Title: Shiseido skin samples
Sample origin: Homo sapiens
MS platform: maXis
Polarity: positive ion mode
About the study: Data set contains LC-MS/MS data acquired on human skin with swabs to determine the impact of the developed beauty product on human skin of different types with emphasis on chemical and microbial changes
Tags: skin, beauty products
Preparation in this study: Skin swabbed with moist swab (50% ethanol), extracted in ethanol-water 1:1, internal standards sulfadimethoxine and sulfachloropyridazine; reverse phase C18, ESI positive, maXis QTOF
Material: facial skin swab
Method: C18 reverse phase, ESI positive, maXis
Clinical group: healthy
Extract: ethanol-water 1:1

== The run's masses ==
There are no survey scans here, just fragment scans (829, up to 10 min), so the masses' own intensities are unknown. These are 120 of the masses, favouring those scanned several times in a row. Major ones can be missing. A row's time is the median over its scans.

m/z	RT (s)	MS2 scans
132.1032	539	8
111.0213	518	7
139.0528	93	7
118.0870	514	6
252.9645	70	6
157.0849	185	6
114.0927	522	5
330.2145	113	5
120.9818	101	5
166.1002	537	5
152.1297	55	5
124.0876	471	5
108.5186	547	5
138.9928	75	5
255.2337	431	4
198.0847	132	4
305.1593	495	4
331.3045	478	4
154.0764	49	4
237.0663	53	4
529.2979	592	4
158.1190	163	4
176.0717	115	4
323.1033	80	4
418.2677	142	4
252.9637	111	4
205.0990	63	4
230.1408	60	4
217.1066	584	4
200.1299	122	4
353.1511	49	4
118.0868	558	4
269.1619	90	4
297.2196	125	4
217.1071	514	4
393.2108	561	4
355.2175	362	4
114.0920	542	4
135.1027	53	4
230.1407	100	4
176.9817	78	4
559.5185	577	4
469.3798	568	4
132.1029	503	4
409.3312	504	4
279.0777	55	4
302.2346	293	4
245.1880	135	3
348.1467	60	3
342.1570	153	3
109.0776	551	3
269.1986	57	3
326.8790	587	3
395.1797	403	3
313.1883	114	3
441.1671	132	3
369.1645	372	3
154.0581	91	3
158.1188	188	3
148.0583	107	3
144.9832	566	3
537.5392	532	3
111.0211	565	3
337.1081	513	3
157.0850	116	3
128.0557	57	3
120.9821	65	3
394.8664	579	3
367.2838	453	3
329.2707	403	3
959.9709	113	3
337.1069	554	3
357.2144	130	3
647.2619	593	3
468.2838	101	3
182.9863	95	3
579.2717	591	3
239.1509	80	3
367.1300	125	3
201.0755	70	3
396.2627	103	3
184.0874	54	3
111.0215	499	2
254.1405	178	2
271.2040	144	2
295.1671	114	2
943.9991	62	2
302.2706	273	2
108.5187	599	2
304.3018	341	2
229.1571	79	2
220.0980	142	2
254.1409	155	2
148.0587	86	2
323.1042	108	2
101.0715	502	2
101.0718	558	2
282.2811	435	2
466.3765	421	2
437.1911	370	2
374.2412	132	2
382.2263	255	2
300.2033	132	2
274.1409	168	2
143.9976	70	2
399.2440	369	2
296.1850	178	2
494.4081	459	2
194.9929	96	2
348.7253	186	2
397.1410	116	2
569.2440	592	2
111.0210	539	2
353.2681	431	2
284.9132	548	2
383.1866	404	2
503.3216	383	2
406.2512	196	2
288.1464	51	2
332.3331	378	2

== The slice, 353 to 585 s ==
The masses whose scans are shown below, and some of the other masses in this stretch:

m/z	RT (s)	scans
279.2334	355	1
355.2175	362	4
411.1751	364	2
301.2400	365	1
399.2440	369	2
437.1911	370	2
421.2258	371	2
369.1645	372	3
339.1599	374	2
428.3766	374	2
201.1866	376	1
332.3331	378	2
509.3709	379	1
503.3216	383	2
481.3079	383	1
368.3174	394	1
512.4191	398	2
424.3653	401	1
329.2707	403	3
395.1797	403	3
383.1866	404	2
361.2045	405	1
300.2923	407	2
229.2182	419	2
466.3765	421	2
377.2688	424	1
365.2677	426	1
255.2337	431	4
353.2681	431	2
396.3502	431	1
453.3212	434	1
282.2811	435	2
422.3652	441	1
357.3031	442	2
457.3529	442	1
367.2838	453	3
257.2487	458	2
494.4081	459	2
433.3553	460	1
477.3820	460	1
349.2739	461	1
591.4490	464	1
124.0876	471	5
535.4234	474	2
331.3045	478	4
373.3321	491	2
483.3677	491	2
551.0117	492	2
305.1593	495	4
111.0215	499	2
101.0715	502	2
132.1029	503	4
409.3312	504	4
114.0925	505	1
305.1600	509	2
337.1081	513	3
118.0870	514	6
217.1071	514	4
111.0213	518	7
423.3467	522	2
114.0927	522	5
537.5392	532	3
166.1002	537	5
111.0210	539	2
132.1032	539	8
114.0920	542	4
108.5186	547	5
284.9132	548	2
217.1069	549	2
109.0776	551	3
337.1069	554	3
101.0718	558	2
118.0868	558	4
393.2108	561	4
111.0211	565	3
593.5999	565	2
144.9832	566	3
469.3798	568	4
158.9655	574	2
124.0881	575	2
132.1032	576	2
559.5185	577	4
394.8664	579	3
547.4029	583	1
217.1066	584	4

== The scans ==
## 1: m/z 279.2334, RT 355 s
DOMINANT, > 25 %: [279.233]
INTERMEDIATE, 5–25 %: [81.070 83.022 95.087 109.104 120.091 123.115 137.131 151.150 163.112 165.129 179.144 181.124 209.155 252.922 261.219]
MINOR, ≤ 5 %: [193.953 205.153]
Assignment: Ion formula C18H31O2+; adduct and structure open. Estimated probability 0.98.
Assigned peaks:
81.070: C6H9+
95.087: C7H11+
123.115: C9H15+
137.131: C10H17+
151.150: C11H19+
163.112: C11H15O+
165.129: C11H17O+
179.144: C12H19O+
181.124: C11H17O2+
209.155: C13H21O2+
261.219: C18H29O+
279.233: precursor

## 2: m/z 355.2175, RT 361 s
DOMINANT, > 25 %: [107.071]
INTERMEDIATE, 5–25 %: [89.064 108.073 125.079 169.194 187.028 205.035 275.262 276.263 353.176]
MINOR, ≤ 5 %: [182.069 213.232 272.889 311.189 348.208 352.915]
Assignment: Best ion formula, uncertain: C16H35O6S+. Another ion of the same compound would help confirm this. Estimated probability 0.72.
Assigned peaks:
107.071: C4H11O3+
169.194: C12H25+
187.028: C4H11O6S+
311.189: C14H31O5S+

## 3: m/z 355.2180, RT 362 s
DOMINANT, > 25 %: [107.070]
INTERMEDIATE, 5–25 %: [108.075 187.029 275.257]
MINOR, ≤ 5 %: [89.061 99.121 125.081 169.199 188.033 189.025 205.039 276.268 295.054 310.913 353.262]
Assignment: [M+H]+ of C16H34O6S; probably 2-(2-dodecoxyethoxy)ethyl hydrogen sulfate, CCCCCCCCCCCCOCCOCCOS(=O)(=O)O or a near isomer. Estimated probability 0.74.
Assigned peaks:
107.070: C4H11O3+
187.029: C4H11O6S+
275.257: C16H35O3+

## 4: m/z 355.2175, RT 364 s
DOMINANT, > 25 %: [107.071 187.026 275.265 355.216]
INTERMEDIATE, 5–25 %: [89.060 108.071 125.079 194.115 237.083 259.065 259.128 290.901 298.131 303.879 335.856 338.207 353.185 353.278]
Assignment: [M+H]+ of C16H34O6S; a weak lead is 2-(2-dodecoxyethoxy)ethyl hydrogen sulfate, CCCCCCCCCCCCOCCOCCOS(=O)(=O)O or something close to it. Estimated probability 0.68. Likely class: Organic sulfuric acids and derivatives. A better scan would help confirm this.
Assigned peaks:
89.060: C4H9O2+
107.071: C4H11O3+
355.216: precursor

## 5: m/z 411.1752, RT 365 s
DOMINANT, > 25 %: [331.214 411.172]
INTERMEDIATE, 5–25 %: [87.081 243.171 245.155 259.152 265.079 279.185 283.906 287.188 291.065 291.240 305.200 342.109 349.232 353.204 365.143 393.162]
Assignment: Losses from the precursor: H2O to 393.162. Ranked ion formulas (unconfirmed): C23H27N2O3S+, score 0.32. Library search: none.

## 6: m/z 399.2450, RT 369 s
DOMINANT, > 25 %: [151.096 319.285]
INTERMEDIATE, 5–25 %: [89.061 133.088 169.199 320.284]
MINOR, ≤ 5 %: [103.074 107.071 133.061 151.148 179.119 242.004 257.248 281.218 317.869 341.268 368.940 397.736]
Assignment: [M+H]+ of C18H38O7S; a weak lead is 2-[2-(2-dodecoxyethoxy)ethoxy]ethyl hydrogen sulfate, CCCCCCCCCCCCOCCOCCOCCOS(=O)(=O)O or something close to it. Estimated probability 0.51. Likely class: Organic sulfuric acids and derivatives. A better scan would help confirm this.
Assigned peaks:
89.061: C4H9O2+
107.071: C4H11O3+
133.088: C6H13O3+
151.096: C6H15O4+
151.148: C11H19+
257.248: C16H33O2+
319.285: C18H39O4+

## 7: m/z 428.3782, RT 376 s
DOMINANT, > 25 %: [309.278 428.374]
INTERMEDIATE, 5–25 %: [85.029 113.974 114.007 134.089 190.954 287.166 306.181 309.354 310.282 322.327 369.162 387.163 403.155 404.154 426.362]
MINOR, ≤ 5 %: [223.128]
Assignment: Ion formula C25H50NO4+; adduct and structure open. A better scan would help confirm this. Estimated probability 0.96.
Assigned peaks:
85.029: C4H5O2+
309.278: C20H37O2+
309.354: C22H45+
428.374: precursor

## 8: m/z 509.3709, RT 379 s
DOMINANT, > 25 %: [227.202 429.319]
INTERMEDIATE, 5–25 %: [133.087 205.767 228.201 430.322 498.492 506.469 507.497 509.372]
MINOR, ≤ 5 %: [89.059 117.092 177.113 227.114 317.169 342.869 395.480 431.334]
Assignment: Ion C26H53O9+, likely [M+H]+ of C26H52O9; structure open. Estimated probability 0.92.
Assigned peaks:
89.059: C4H9O2+
117.092: C6H13O2+
133.087: C6H13O3+
177.113: C8H17O4+
227.202: C14H27O2+
429.319: C24H45O6+
431.334: C24H47O6+
509.372: precursor
Possible structures for C26H52O9 [M+H]+ (probability):
CCCCCCCCCCCC(=O)OCCOCCOCCOCCOCCOCCOCCO 0.45
not listed 0.55

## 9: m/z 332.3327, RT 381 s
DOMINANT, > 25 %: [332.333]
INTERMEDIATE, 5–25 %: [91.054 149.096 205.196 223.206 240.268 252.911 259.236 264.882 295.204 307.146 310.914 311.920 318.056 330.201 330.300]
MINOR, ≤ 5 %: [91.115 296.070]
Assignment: Best ion formula, uncertain: C23H42N+.

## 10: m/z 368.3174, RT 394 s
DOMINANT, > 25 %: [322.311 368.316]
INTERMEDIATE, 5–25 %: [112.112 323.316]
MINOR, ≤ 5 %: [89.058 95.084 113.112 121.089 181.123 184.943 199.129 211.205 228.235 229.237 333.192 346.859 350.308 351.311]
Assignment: Ion C22H42NO3+, likely [M+H]+ of C22H41NO3; structure open. Estimated probability 0.92.
Assigned peaks:
112.112: C7H14N+
211.205: C14H27O+
228.235: C14H30NO+
322.311: C21H40NO+
368.316: precursor
Possible structures for C22H41NO3 [M+H]+ (probability):
CCCCCCCCCCCCCC(=O)NCC1CCC(C(=O)O)CC1 (in silico) 0.17
not listed 0.83

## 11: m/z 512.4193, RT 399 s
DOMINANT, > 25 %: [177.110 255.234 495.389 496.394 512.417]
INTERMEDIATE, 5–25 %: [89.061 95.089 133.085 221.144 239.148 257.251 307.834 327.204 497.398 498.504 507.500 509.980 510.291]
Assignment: [M+NH4]+ of C26H54O8; a weak lead is Dodecylheptaglycol, CCCCCCCCCCCCOCCOCCOCCOCCOCCOCCOCCO or something close to it. Estimated probability 0.64. Likely class: Organooxygen compounds.
Assigned peaks:
89.061: C4H9O2+
133.085: C6H13O3+
239.148: C10H23O6+
255.234: C16H31O2+
257.251: C16H33O2+
327.204: C14H31O8+
495.389: C26H55O8+
512.417: precursor

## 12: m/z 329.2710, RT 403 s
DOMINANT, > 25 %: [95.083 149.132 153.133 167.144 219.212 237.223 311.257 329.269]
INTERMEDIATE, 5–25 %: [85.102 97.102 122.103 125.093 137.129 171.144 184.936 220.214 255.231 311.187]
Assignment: Tentatively the lipid MG 16:1 (C19H36O4, [M+H]+). Estimated probability 0.58.
Assigned peaks:
85.102: C6H13+
97.102: C7H13+
149.132: C11H17+
167.144: C11H19O+
219.212: C16H27+
237.223: C16H29O+
255.231: C16H31O2+
311.257: C19H35O3+
329.269: precursor

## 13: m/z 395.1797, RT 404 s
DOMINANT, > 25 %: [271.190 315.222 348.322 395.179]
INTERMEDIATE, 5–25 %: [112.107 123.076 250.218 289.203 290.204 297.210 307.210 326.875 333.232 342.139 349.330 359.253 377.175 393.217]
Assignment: Best ion formula, uncertain: C23H27N2O2S+. Another ion of the same compound would help confirm this.

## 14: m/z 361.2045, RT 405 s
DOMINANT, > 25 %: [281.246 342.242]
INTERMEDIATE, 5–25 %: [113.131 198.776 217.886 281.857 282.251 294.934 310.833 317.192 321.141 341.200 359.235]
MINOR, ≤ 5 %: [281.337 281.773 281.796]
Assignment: Losses from the precursor: SO3 to 281.246. By mass alone: 113.131 C8H17+. No confident formula. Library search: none.

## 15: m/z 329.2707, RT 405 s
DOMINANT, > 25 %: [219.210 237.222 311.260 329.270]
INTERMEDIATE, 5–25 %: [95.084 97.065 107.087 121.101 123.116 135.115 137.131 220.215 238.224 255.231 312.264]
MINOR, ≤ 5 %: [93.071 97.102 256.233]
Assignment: Likely the lipid MG 16:1 (C19H36O4, [M+H]+). Estimated probability 0.77.
Assigned peaks:
93.071: C7H9+
95.084: C7H11+
97.065: C6H9O+
97.102: C7H13+
107.087: C8H11+
121.101: C9H13+
123.116: C9H15+
137.131: C10H17+
219.210: C16H27+
237.222: C16H29O+
255.231: C16H31O2+
311.260: C19H35O3+
329.270: precursor

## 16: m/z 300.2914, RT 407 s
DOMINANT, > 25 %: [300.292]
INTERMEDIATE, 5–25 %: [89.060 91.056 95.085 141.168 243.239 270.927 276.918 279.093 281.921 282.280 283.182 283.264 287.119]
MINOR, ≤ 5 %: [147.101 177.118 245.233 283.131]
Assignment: Best ion formula, uncertain: C18H38NO2+.

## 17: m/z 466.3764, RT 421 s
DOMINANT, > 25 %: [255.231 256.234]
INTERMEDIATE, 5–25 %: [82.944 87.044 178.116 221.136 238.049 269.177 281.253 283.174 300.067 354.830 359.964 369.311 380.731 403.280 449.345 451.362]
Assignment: [M+NH4]+ of C24H48O7; a weak lead is CCCCCCCCCCCCCC(=O)OCCOCCOCCOCCOCCO or something close to it. Estimated probability 0.61. Likely class: Fatty Acyls. A better scan would help confirm this.
Assigned peaks:
87.044: C4H7O2+
255.231: C16H31O2+
283.174: C12H27O7+
449.345: C24H49O7+

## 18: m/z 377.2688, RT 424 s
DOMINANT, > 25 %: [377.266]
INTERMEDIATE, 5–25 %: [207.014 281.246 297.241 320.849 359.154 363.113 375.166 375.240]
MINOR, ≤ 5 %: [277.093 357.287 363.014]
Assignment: Best ion formula, uncertain: C21H38NaO4+. Another ion of the same compound would help confirm this.

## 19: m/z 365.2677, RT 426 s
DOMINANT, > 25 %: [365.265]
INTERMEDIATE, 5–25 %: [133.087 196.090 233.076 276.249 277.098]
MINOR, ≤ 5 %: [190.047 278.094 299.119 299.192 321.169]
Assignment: Best ion formula, uncertain: C20H38NaO4+. Another ion of the same compound would help confirm this.

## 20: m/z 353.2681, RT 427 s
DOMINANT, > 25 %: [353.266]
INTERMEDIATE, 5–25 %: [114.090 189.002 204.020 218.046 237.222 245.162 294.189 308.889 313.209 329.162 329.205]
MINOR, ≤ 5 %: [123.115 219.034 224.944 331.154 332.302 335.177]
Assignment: Best ion formula, uncertain: C19H38NaO4+. Another ion of the same compound would help confirm this.

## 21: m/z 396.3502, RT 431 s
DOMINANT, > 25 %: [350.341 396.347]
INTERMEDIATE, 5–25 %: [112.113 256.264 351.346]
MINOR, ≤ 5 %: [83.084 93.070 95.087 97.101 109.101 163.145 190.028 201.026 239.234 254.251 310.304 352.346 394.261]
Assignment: Best ion formula, uncertain: C24H46NO3+. Estimated probability 0.58.
Assigned peaks:
83.084: C6H11+
93.070: C7H9+
95.087: C7H11+
109.101: C8H13+
112.113: C7H14N+
256.264: C16H34NO+
350.341: C23H44NO+
396.347: precursor

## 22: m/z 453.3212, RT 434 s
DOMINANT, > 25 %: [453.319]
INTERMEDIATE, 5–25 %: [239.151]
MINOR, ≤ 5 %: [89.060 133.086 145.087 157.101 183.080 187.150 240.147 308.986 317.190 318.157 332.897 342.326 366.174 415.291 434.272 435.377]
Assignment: Best ion formula, uncertain: C26H45O6+. Estimated probability 0.64.
Assigned peaks:
145.087: C7H13O3+
157.101: C12H13+
183.080: C13H11O+
187.150: C14H19+
239.151: C10H23O6+
453.319: precursor

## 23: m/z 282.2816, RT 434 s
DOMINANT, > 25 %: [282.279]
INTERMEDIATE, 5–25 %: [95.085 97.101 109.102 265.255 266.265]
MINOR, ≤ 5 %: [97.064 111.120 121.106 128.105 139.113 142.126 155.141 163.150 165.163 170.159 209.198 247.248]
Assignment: Likely the lipid FA 18:1 amide (C18H35NO, [M+H]+).

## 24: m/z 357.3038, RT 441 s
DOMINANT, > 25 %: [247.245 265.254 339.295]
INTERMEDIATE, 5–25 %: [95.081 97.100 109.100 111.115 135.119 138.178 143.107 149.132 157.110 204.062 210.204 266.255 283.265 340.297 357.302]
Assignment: Ion C21H41O4+, likely [M+H]+ of C21H40O4; structure open. A better scan would help confirm this. Estimated probability 0.85.
Assigned peaks:
97.100: C7H13+
109.100: C8H13+
111.115: C8H15+
143.107: C8H15O2+
149.132: C11H17+
265.254: C18H33O+
283.265: C18H35O2+
357.302: precursor

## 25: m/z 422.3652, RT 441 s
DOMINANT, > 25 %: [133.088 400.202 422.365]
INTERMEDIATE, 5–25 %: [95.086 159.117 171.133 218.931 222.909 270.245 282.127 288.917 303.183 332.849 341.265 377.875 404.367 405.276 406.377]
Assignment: By mass alone: 95.086 C7H11+. No confident formula. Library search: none.

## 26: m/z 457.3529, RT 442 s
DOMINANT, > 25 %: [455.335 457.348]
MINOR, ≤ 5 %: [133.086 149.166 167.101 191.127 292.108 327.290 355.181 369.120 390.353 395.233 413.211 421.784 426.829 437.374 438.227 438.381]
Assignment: Ion formula C24H50NaO6+; adduct and structure open. Another ion of the same compound would help confirm this.

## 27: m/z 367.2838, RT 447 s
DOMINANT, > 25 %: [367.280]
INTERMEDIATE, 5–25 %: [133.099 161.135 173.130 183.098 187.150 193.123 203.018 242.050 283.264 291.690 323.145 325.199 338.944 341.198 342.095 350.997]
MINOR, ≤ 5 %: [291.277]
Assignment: Best ion formula, uncertain: C20H40NaO4+. Another ion of the same compound would help confirm this.

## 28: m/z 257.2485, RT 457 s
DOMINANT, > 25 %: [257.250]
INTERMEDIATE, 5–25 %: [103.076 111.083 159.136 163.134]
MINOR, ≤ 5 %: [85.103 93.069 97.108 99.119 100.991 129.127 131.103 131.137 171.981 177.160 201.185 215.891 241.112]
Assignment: Ion C16H33O2+, likely [M+H]+ of C16H32O2; structure open.

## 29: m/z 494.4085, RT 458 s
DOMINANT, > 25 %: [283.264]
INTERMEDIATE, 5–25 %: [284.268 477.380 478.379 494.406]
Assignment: Ion formula C26H56NO7+; adduct and structure open. Much of the strong signal is not assigned to this ion.

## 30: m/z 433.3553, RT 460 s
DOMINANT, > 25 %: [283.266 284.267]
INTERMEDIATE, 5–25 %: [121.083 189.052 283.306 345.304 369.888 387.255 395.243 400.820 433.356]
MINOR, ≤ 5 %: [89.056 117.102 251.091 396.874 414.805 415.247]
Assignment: [M+H]+ of C24H48O6; a weak lead is 2-[2-[2-(2-hydroxyethoxy)ethoxy]ethoxy]ethyl hexadecanoate, CCCCCCCCCCCCCCCC(=O)OCCOCCOCCOCCO or something close to it. A better scan would help confirm this. Estimated probability 0.60.
Assigned peaks:
283.266: C18H35O2+
345.304: C20H41O4+
433.356: precursor

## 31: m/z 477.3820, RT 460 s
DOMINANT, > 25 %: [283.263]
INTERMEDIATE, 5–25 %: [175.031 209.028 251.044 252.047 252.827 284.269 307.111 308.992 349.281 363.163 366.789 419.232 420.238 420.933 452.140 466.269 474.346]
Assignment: Best ion formula, uncertain: C26H53O7+. A better scan would help confirm this.

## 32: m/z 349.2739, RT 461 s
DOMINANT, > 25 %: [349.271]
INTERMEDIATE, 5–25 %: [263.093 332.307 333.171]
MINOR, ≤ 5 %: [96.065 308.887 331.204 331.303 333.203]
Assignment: Best ion formula, uncertain: C20H38NaO3+. Another ion of the same compound would help confirm this.

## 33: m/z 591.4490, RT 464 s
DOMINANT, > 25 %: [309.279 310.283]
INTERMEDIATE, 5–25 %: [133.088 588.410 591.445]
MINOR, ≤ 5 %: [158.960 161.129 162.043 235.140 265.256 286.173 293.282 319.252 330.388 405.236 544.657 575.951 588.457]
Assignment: Ion C32H63O9+, likely [M+H]+ of C32H62O9; structure open. Estimated probability 0.79. Likely class: Fatty Acyls.
Assigned peaks:
265.256: C18H33O+
309.279: C20H37O2+
591.445: precursor
Possible structures for C32H62O9 [M+H]+ (probability):
CCCCCCCCC=CCCCCCCCC(=O)OCCOCCOCCOCCOCCOCCOCCO (in silico) 0.18
not listed 0.82

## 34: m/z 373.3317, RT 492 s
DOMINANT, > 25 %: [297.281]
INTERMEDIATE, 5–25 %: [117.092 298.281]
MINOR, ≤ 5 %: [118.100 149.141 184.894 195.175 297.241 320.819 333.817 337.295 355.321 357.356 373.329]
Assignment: Ion C22H45O4+, likely [M+H]+ of C22H44O4; structure open. Estimated probability 0.98. Likely class: Fatty Acyls.
Assigned peaks:
117.092: C6H13O2+
297.281: C19H37O2+
373.329: precursor

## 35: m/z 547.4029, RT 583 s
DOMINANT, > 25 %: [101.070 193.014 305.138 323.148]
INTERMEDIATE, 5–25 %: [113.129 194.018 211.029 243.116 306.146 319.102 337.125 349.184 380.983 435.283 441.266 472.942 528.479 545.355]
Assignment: Ion C33H55O6+, likely [M+H]+ of C33H54O6; structure open. Estimated probability 0.91. Likely class: Benzene and substituted derivatives.
Assigned peaks:
193.014: C9H5O5+
243.116: C19H15+
305.138: C17H21O5+
323.148: C17H23O6+
Possible structures for C33H54O6 [M+H]+ (probability):
Tris(2-ethylhexyl)trimellitate, CCCCC(CC)COC(=O)c1ccc(C(=O)OCC(CC)CCCC)c(C(=O)OCC(CC)CCCC)c1 0.21
trioctyl benzene-1,2,4-tricarboxylate, CCCCCCCCOC(=O)c1ccc(C(=O)OCCCCCCCC)c(C(=O)OCCCCCCCC)c1 0.17
tris(2-methylheptyl) benzene-1,2,4-tricarboxylate, CCCCCC(C)COC(=O)c1ccc(C(=O)OCC(C)CCCCC)c(C(=O)OCC(C)CCCCC)c1 0.09
CCCCCC(C)COC(=O)c1ccc(C(=O)OCCC(C)CCCC)c(C(=O)OCCCCC(C)CC)c1 0.04
not listed 0.49

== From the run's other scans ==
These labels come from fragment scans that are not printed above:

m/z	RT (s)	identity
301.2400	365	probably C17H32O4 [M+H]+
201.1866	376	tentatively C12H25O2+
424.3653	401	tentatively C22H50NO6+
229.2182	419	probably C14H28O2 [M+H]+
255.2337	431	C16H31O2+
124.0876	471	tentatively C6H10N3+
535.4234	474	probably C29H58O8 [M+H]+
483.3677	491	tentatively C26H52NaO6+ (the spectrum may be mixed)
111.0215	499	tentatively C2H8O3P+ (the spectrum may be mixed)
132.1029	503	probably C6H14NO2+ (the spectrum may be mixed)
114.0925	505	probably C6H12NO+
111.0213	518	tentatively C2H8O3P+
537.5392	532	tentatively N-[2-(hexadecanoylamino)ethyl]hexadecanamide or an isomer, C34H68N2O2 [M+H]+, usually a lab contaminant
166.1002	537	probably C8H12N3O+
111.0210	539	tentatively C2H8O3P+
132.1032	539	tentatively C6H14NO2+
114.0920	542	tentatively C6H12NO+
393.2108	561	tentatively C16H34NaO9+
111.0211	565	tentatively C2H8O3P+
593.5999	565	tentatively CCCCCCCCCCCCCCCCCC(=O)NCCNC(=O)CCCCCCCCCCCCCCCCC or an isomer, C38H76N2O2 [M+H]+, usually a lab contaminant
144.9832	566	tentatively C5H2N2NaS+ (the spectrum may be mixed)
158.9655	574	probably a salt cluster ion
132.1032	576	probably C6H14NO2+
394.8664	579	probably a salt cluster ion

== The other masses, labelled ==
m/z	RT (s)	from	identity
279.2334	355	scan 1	C18H31O2+
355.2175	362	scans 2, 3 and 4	likely 2-(2-dodecoxyethoxy)ethyl hydrogen sulfate or an isomer, C16H34O6S [M+H]+, usually a lab contaminant
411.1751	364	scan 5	unknown
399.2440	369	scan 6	tentatively 2-[2-(2-dodecoxyethoxy)ethoxy]ethyl hydrogen sulfate or an isomer, C18H38O7S [M+H]+, usually a lab contaminant
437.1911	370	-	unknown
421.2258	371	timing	probably [M+Na]+ of the molecule that gives 399.2440 (C18H38O7S), usually a lab contaminant
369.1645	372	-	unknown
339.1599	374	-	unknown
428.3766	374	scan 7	probably C25H50NO4+
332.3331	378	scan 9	tentatively C23H42N+
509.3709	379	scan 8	probably C26H52O9 [M+H]+
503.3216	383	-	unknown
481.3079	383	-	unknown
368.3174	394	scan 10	probably C22H41NO3 [M+H]+
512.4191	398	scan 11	tentatively Dodecylheptaglycol or an isomer, C26H54O8 [M+NH4]+, usually a lab contaminant
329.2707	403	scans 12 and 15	likely MG 16:1, C19H36O4 [M+H]+
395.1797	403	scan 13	tentatively C23H27N2O2S+
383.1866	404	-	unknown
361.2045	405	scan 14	unknown
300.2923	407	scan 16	tentatively C18H38NO2+
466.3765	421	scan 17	tentatively CCCCCCCCCCCCCC(=O)OCCOCCOCCOCCOCCO or an isomer, C24H48O7 [M+NH4]+, usually a lab contaminant
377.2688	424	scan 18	tentatively C21H38NaO4+
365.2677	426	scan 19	tentatively C20H38NaO4+
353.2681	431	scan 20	tentatively C19H38NaO4+
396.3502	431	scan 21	tentatively C24H46NO3+
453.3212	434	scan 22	tentatively C26H45O6+
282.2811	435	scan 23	likely FA 18:1 amide, C18H35NO [M+H]+, usually a lab contaminant
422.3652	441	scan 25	unknown
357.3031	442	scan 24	probably C21H40O4 [M+H]+
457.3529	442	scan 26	probably C24H50NaO6+
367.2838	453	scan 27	tentatively C20H40NaO4+
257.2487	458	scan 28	probably C16H32O2 [M+H]+
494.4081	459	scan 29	probably C26H56NO7+ (the spectrum may be mixed)
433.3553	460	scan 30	tentatively 2-[2-[2-(2-hydroxyethoxy)ethoxy]ethoxy]ethyl hexadecanoate or an isomer, C24H48O6 [M+H]+, usually a lab contaminant
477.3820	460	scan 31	tentatively C26H53O7+
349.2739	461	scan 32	tentatively C20H38NaO3+
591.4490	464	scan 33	probably C32H62O9 [M+H]+
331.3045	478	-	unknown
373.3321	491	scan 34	probably C22H44O4 [M+H]+
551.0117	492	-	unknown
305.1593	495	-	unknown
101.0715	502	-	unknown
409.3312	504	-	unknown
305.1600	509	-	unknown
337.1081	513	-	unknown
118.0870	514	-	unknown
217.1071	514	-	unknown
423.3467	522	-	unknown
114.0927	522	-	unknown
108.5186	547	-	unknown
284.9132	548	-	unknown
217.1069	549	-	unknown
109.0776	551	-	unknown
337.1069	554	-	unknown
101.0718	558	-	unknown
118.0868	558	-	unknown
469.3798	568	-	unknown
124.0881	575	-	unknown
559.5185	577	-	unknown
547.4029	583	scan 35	probably C33H54O6 [M+H]+
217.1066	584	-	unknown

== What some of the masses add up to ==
- At 369 s, 2 masses probably come from one molecule, tentatively 2-[2-(2-dodecoxyethoxy)ethoxy]ethyl hydrogen sulfate or an isomer (C18H38O7S), usually a lab contaminant: 399.2440 [M+H]+ and 421.2258 [M+Na]+.